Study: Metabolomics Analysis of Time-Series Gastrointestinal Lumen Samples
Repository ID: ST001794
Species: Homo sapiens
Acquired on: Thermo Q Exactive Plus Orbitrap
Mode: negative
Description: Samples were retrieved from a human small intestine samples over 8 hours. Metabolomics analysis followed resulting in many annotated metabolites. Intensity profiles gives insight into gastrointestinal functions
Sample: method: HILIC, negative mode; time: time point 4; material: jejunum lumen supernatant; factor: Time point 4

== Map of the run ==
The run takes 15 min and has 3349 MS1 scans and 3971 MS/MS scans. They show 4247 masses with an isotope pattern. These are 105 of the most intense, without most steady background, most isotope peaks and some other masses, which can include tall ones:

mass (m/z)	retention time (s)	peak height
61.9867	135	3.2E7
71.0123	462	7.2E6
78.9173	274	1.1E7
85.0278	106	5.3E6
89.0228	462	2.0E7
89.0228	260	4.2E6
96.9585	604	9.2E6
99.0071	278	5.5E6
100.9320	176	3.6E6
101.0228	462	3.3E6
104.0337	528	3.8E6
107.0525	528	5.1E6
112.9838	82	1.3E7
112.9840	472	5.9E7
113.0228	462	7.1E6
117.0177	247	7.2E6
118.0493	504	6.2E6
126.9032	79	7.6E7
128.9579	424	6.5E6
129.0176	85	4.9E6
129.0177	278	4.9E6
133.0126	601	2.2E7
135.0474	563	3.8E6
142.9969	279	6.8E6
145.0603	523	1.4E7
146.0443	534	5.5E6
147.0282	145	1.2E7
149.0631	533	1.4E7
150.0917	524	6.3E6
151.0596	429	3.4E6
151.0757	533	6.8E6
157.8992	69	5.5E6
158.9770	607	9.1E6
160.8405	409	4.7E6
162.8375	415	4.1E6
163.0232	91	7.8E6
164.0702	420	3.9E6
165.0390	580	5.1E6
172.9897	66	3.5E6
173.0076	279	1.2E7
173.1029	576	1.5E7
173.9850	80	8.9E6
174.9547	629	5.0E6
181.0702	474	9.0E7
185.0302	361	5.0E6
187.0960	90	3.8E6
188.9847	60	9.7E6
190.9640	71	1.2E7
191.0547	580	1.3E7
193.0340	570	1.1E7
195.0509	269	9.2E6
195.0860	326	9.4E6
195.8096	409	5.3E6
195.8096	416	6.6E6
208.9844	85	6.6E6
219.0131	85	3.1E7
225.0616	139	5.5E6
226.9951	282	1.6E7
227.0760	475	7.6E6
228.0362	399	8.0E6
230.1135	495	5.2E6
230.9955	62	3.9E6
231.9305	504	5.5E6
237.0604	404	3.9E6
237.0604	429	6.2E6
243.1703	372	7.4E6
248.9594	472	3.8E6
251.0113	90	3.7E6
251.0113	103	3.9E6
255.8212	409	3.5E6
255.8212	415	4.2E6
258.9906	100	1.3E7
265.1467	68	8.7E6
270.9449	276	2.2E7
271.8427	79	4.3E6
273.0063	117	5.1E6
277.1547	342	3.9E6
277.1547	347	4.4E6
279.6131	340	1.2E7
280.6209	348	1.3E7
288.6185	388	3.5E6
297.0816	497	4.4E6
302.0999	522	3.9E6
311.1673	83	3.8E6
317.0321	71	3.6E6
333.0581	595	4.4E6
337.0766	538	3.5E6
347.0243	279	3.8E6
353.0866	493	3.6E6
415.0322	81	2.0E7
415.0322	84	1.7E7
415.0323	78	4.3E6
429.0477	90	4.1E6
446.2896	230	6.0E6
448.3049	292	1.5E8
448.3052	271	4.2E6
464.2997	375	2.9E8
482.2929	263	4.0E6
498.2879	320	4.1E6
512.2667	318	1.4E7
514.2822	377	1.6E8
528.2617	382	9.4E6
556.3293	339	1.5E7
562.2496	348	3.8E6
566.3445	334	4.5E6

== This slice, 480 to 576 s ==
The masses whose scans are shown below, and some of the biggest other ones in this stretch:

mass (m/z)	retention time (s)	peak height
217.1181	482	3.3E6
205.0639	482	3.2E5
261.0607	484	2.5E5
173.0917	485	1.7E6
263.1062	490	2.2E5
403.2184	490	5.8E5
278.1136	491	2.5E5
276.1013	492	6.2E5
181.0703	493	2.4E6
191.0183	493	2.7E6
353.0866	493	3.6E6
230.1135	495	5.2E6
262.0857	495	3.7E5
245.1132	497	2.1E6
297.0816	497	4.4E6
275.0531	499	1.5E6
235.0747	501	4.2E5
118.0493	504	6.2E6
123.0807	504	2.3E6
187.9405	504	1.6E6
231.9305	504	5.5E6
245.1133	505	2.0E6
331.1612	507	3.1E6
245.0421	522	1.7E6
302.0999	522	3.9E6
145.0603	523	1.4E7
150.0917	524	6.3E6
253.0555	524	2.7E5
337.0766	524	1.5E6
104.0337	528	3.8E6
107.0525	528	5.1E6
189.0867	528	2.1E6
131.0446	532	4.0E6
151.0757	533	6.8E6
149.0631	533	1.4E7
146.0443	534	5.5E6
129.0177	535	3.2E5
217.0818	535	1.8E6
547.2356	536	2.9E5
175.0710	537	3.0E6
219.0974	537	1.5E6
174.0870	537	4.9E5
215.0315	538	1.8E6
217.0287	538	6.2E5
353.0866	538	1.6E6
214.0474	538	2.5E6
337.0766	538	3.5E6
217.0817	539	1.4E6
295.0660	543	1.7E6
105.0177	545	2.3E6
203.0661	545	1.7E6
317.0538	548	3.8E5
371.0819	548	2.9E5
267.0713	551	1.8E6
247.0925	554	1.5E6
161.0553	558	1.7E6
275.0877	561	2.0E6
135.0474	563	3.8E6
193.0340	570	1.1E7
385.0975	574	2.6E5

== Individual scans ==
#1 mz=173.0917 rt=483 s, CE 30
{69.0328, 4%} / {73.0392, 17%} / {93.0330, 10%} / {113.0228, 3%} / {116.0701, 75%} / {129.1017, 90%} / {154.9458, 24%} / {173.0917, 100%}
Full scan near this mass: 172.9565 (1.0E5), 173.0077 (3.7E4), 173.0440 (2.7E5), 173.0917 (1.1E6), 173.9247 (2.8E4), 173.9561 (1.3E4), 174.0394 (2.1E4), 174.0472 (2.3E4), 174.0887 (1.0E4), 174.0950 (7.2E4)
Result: Losses: CO2 (carbon dioxide) to 129.1017. [M-H]-, C7H14N2O3, CC(C)C(N=C(O)CN)C(=O)O, Gly-Val [level 2]

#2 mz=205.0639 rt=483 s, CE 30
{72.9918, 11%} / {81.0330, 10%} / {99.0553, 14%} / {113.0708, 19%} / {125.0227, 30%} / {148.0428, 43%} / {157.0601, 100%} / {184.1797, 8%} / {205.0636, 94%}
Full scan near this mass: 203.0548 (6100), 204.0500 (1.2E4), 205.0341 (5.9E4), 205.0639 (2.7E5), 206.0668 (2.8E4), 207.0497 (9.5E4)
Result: Fragment formulas: 157.0601 C6H9N2O3-, 148.0428 C5H10NO2S-, 125.0227 C6H5O3-, 113.0708 C5H9N2O-. Glycylmethionine, CSCCC(NC(=O)CN)C(=O)O or a close isomer (C7H14N2O3S, [M-H]-).

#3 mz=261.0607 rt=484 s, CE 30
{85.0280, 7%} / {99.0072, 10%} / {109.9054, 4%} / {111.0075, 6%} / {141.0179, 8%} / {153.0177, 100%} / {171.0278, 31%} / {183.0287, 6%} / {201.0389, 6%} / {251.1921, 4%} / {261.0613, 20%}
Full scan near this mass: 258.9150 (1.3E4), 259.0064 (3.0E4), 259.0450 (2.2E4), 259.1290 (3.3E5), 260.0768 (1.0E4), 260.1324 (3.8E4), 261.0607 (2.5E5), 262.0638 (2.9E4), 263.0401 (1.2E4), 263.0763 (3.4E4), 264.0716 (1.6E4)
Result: Ion C10H13O8-, likely [M-H]- of C10H14O8; structure open.

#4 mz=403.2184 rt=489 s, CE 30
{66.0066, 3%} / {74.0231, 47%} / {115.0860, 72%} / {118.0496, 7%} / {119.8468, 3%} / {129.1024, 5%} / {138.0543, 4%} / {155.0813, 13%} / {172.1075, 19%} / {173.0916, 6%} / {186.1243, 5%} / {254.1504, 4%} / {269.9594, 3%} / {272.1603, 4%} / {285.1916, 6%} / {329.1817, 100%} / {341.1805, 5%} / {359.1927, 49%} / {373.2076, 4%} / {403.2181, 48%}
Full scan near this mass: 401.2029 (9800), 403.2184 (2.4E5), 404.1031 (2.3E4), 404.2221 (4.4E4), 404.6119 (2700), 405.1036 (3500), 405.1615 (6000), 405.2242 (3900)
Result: Assigned ions: 359.1927 C15H27N4O6-, 329.1817 C14H25N4O5-, 172.1075 C7H14N3O2-, 155.0813 C7H11N2O2-, 115.0860 C5H11N2O-, 74.0231 C2H4NO2-. Composition C17H31N4O7-; not identified further. Class: Polypeptides.

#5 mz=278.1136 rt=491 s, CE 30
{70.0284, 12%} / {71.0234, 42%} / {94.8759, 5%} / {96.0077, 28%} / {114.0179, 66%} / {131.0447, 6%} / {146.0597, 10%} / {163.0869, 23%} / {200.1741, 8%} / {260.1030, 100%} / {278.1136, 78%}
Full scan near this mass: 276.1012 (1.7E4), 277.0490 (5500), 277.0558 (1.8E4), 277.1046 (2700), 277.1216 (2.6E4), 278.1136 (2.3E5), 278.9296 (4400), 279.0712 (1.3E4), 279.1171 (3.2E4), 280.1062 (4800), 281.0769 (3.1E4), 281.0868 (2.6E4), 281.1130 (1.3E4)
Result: Composition C13H16N3O4-; not identified further.

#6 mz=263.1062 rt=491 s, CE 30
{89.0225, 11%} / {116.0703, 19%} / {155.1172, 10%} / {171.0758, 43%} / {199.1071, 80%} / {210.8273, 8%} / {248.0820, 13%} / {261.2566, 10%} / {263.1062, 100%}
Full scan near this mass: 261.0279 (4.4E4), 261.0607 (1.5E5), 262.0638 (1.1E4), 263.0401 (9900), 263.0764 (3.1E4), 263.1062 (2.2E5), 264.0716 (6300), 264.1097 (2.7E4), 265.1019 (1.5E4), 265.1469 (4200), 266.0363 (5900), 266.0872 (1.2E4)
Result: Assigned product ions: 199.1071 C9H15N2O3-, 171.0758 C7H11N2O3-, 116.0703 C5H10NO2-. Ion C10H19N2O4S-, likely [M-H]- of C10H20N2O4S; structure open.
Chance of each structure for C10H20N2O4S [M-H]-: CC(C)C(N)C(=O)NC(CC[S+](C)[O-])C(=O)O 0.19; CC(C)C(NC(=O)C(N)CCS(C)=O)C(=O)O (in silico) 0.13; something else 0.68

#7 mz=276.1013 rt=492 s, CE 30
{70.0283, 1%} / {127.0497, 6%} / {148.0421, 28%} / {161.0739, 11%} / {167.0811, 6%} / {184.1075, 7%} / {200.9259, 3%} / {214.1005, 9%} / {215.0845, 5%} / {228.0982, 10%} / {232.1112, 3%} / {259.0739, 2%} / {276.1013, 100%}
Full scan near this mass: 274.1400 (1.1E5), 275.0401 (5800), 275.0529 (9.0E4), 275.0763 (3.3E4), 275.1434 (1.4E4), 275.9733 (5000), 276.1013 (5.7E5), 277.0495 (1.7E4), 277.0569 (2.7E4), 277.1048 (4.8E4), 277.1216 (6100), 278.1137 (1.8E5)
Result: Ion C10H18N3O4S-, likely [M-H]- of C10H19N3O4S; structure open.
Chance of each structure for C10H19N3O4S [M-H]-: Gln-Met, CSCCC(NC(=O)C(N)CCC(N)=O)C(=O)O 0.49; something else 0.51

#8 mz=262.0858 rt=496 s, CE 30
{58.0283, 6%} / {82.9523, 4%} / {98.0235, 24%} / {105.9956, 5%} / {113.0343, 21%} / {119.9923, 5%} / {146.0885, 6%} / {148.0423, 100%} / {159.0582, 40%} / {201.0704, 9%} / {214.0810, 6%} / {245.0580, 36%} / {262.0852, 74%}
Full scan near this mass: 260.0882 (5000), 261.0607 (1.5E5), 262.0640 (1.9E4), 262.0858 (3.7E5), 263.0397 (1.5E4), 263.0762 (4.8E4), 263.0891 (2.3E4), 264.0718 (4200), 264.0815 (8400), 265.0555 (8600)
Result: Composition C9H16N3O4S-; not identified further.

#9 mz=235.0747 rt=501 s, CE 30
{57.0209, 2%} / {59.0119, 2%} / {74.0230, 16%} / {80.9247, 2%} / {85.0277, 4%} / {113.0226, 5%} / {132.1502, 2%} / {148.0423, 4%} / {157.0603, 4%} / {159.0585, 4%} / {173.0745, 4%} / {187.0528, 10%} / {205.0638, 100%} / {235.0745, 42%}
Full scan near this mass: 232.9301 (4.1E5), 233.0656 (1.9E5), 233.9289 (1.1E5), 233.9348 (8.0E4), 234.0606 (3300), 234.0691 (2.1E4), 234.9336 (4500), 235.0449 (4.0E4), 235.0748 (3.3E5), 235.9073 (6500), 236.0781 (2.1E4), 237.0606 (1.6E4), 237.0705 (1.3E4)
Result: Assigned ions: 205.0638 C7H13N2O3S-, 74.0230 C2H4NO2-. Ion C8H15N2O4S-, likely [M-H]- of C8H16N2O4S; structure open.
Chance of each structure for C8H16N2O4S [M-H]-: CSCCC(N)C(=O)NC(CO)C(=O)O 0.46; something else 0.54

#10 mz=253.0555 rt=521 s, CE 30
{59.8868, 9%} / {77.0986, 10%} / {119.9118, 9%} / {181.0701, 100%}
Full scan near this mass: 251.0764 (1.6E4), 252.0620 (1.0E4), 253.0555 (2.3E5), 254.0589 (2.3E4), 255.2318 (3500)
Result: Best ion formula, uncertain: C8H13O9-. This ion alone may not settle the call.

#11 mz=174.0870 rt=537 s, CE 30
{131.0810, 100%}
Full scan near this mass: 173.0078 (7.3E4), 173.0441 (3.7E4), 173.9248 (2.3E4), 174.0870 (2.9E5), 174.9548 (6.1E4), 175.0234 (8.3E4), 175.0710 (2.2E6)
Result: Likely Citrulline, NC(=O)NCCCC(N)C(=O)O (C6H13N3O3, [M-H]-).
Chance of each structure for C6H13N3O3 [M-H]-: Citrulline, NC(=O)NCCCC(N)C(=O)O 0.88; something else 0.12

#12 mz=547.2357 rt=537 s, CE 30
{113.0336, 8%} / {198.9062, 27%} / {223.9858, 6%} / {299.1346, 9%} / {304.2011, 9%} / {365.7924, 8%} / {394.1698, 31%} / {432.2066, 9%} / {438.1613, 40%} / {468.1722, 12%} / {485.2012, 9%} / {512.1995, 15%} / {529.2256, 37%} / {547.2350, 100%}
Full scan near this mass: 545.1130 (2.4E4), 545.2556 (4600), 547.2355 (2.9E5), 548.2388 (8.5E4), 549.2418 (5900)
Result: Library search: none. Tentative formulas, best first: C30H35N4O4S-, score 0.13. Small ions: 113.0336 C4H5N2O2-.

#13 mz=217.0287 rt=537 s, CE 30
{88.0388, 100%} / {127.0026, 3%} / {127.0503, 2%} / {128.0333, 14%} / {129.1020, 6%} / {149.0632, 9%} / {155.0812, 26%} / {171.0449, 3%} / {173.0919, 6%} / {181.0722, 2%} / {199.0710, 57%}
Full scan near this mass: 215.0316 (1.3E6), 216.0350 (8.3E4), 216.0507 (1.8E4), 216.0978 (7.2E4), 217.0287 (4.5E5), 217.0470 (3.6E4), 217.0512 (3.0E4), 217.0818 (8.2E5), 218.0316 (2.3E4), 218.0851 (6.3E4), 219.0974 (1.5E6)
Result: Best ion formula, uncertain: C5H12O7P-. What was isolated is the M+2 isotope of that ion. The spectrum may be mixed.

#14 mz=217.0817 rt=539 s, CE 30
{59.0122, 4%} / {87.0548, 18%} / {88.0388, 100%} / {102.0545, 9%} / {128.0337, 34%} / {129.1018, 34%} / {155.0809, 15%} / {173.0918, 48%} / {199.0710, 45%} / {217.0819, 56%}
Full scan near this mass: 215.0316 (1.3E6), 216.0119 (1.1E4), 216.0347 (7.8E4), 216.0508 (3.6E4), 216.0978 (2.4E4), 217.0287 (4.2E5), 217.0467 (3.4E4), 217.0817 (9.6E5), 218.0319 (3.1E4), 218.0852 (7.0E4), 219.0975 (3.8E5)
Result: Assigned product ions: 173.0918 C7H13N2O3-, 88.0388 C3H6NO2-. Likely Alanine glutamate, CC(N)C(=O)NC(CCC(=O)O)C(=O)O or a close isomer (C8H14N2O5, [M-H]-).

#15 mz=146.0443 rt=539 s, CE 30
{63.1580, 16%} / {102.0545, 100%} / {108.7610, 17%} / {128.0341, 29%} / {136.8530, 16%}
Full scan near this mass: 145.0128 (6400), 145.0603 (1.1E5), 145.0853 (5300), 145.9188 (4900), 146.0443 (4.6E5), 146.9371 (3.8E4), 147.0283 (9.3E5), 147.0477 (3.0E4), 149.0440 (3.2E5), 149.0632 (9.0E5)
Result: Fragments: 128.0341 C5H6NO3-, 102.0545 C4H8NO2-. Ion C5H8NO4-, likely [M-H]- of C5H9NO4; structure open.
Chance of each structure for C5H9NO4 [M-H]-: glutamic acid, NC(CCC(=O)O)C(=O)O 0.14; threo-beta-Methylaspartic acid, CC(C(=O)O)C(N)C(=O)O 0.03; something else 0.83

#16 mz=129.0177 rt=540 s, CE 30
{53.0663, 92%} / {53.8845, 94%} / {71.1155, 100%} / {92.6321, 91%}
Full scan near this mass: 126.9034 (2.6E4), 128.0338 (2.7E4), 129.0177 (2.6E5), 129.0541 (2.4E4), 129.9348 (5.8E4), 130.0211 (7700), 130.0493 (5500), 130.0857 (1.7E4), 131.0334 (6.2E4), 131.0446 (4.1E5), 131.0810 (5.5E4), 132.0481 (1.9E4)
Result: Composition C5H5O4-; not identified further. Possibly formed in the source. Some main peaks are unassigned, so the spectrum may be mixed.

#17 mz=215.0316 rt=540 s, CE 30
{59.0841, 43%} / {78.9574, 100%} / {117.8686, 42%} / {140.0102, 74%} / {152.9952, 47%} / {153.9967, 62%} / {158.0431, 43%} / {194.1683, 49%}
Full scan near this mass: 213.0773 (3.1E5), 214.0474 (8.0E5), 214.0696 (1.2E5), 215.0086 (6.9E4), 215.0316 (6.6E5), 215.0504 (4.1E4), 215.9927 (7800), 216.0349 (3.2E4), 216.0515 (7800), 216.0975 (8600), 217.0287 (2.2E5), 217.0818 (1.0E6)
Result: Ion C5H12O7P-, likely [M-H]- of C5H13O7P; structure open.

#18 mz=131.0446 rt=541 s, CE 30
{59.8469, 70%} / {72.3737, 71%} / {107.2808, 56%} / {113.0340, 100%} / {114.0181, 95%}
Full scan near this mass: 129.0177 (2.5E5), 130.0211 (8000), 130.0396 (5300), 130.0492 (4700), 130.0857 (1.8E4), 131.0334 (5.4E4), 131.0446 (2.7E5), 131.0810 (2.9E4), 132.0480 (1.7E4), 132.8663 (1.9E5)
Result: Best ion formula, uncertain: C4H7N2O3-. Possibly formed in the source. Some main peaks are unassigned, so the spectrum may be mixed.

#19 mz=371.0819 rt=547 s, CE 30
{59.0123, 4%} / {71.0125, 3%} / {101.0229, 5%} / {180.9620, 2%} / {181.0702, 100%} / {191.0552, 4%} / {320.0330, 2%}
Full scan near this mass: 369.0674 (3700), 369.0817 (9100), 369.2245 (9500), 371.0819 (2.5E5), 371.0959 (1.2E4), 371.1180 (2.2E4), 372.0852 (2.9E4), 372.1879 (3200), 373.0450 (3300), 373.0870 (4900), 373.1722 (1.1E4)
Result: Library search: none. Tentative formulas, best first: C12H19O13-, score 0.73; C13H15N4O9-, score 0.24. The first would be C12H20O13 as [M-H]-. Under C12H19O13-: fragment formulas: 181.0702 C6H13O6-, 101.0229 C4H5O3-.

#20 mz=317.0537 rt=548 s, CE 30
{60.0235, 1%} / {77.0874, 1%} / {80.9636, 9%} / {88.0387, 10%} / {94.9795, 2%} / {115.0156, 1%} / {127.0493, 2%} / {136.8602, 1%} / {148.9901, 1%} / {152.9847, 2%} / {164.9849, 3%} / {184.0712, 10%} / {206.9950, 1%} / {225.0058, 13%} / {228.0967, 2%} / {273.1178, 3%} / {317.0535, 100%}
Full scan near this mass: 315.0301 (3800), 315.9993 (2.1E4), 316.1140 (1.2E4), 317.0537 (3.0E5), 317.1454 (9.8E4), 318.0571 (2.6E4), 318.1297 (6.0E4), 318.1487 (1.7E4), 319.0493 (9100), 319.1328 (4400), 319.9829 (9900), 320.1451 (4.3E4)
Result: Best ion formula, uncertain: C9H17O10S-.
Chance of each structure for C9H18O10S [M-H]-: O=S(=O)(O)CC1OC(OCC(O)CO)C(O)C(O)C1O 0.39; O=S(=O)(O)CC1OC(OC(CO)CO)C(O)C(O)C1O 0.13; O=S(=O)(O)CC1OC(C(O)C(O)CO)C(O)C(O)C1O 0.05; something else 0.43

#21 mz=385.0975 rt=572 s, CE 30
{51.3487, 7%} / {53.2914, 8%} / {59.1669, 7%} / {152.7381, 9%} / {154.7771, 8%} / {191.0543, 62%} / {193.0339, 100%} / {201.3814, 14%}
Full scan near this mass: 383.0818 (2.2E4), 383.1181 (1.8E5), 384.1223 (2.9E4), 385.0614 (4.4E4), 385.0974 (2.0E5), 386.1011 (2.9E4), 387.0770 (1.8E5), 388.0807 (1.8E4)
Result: Best ion formula, uncertain: C12H18N4NaO9-. This ion alone may not settle the call.

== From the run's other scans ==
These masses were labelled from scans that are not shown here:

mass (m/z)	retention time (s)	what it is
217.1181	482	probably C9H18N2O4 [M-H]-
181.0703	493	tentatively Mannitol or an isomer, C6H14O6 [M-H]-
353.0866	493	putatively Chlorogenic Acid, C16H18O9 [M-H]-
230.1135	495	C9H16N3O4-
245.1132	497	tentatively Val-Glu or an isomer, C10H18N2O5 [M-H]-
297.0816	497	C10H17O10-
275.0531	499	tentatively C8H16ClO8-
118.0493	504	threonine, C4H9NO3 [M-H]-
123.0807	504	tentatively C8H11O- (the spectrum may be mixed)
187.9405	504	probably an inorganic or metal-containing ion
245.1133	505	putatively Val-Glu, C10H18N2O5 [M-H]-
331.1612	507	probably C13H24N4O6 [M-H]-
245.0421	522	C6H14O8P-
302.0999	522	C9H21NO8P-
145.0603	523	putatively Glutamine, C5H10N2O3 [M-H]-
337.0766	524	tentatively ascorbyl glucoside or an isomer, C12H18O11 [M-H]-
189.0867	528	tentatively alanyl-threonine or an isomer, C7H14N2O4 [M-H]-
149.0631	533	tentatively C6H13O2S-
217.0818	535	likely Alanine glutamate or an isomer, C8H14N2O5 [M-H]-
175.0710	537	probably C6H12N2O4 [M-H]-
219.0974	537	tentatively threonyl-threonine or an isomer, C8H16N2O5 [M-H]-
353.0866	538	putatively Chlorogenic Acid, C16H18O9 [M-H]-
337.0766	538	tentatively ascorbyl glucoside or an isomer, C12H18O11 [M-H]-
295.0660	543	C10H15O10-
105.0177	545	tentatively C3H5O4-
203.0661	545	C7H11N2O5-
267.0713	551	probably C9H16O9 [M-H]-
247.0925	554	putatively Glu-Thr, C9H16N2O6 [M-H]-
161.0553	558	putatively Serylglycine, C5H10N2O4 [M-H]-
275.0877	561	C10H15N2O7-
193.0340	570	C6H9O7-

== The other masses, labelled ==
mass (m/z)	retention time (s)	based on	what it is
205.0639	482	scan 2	Glycylmethionine or an isomer, C7H14N2O3S [M-H]-
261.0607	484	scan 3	probably C10H14O8 [M-H]-
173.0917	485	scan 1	putatively Gly-Val, C7H14N2O3 [M-H]-
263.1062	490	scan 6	probably C10H20N2O4S [M-H]-
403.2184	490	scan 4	C17H31N4O7-
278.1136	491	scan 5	C13H16N3O4-
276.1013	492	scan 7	probably C10H19N3O4S [M-H]-
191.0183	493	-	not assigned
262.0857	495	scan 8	C9H16N3O4S-
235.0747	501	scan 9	probably C8H16N2O4S [M-H]-
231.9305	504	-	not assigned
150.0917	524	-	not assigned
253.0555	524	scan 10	tentatively C8H13O9-
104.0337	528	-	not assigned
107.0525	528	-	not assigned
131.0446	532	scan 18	tentatively C4H7N2O3- (the spectrum may be mixed)
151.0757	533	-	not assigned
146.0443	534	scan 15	probably C5H9NO4 [M-H]-
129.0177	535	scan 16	probably C5H5O4- (the spectrum may be mixed)
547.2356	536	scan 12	not assigned
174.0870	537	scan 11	likely Citrulline, C6H13N3O3 [M-H]-
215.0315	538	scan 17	probably C5H13O7P [M-H]-
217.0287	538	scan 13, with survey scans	probably an isotope peak of 215.0315
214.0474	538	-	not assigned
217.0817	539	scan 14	likely Alanine glutamate or an isomer, C8H14N2O5 [M-H]-
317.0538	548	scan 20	tentatively C9H17O10S-
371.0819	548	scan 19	not assigned
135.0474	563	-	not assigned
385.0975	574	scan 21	tentatively C12H18N4NaO9-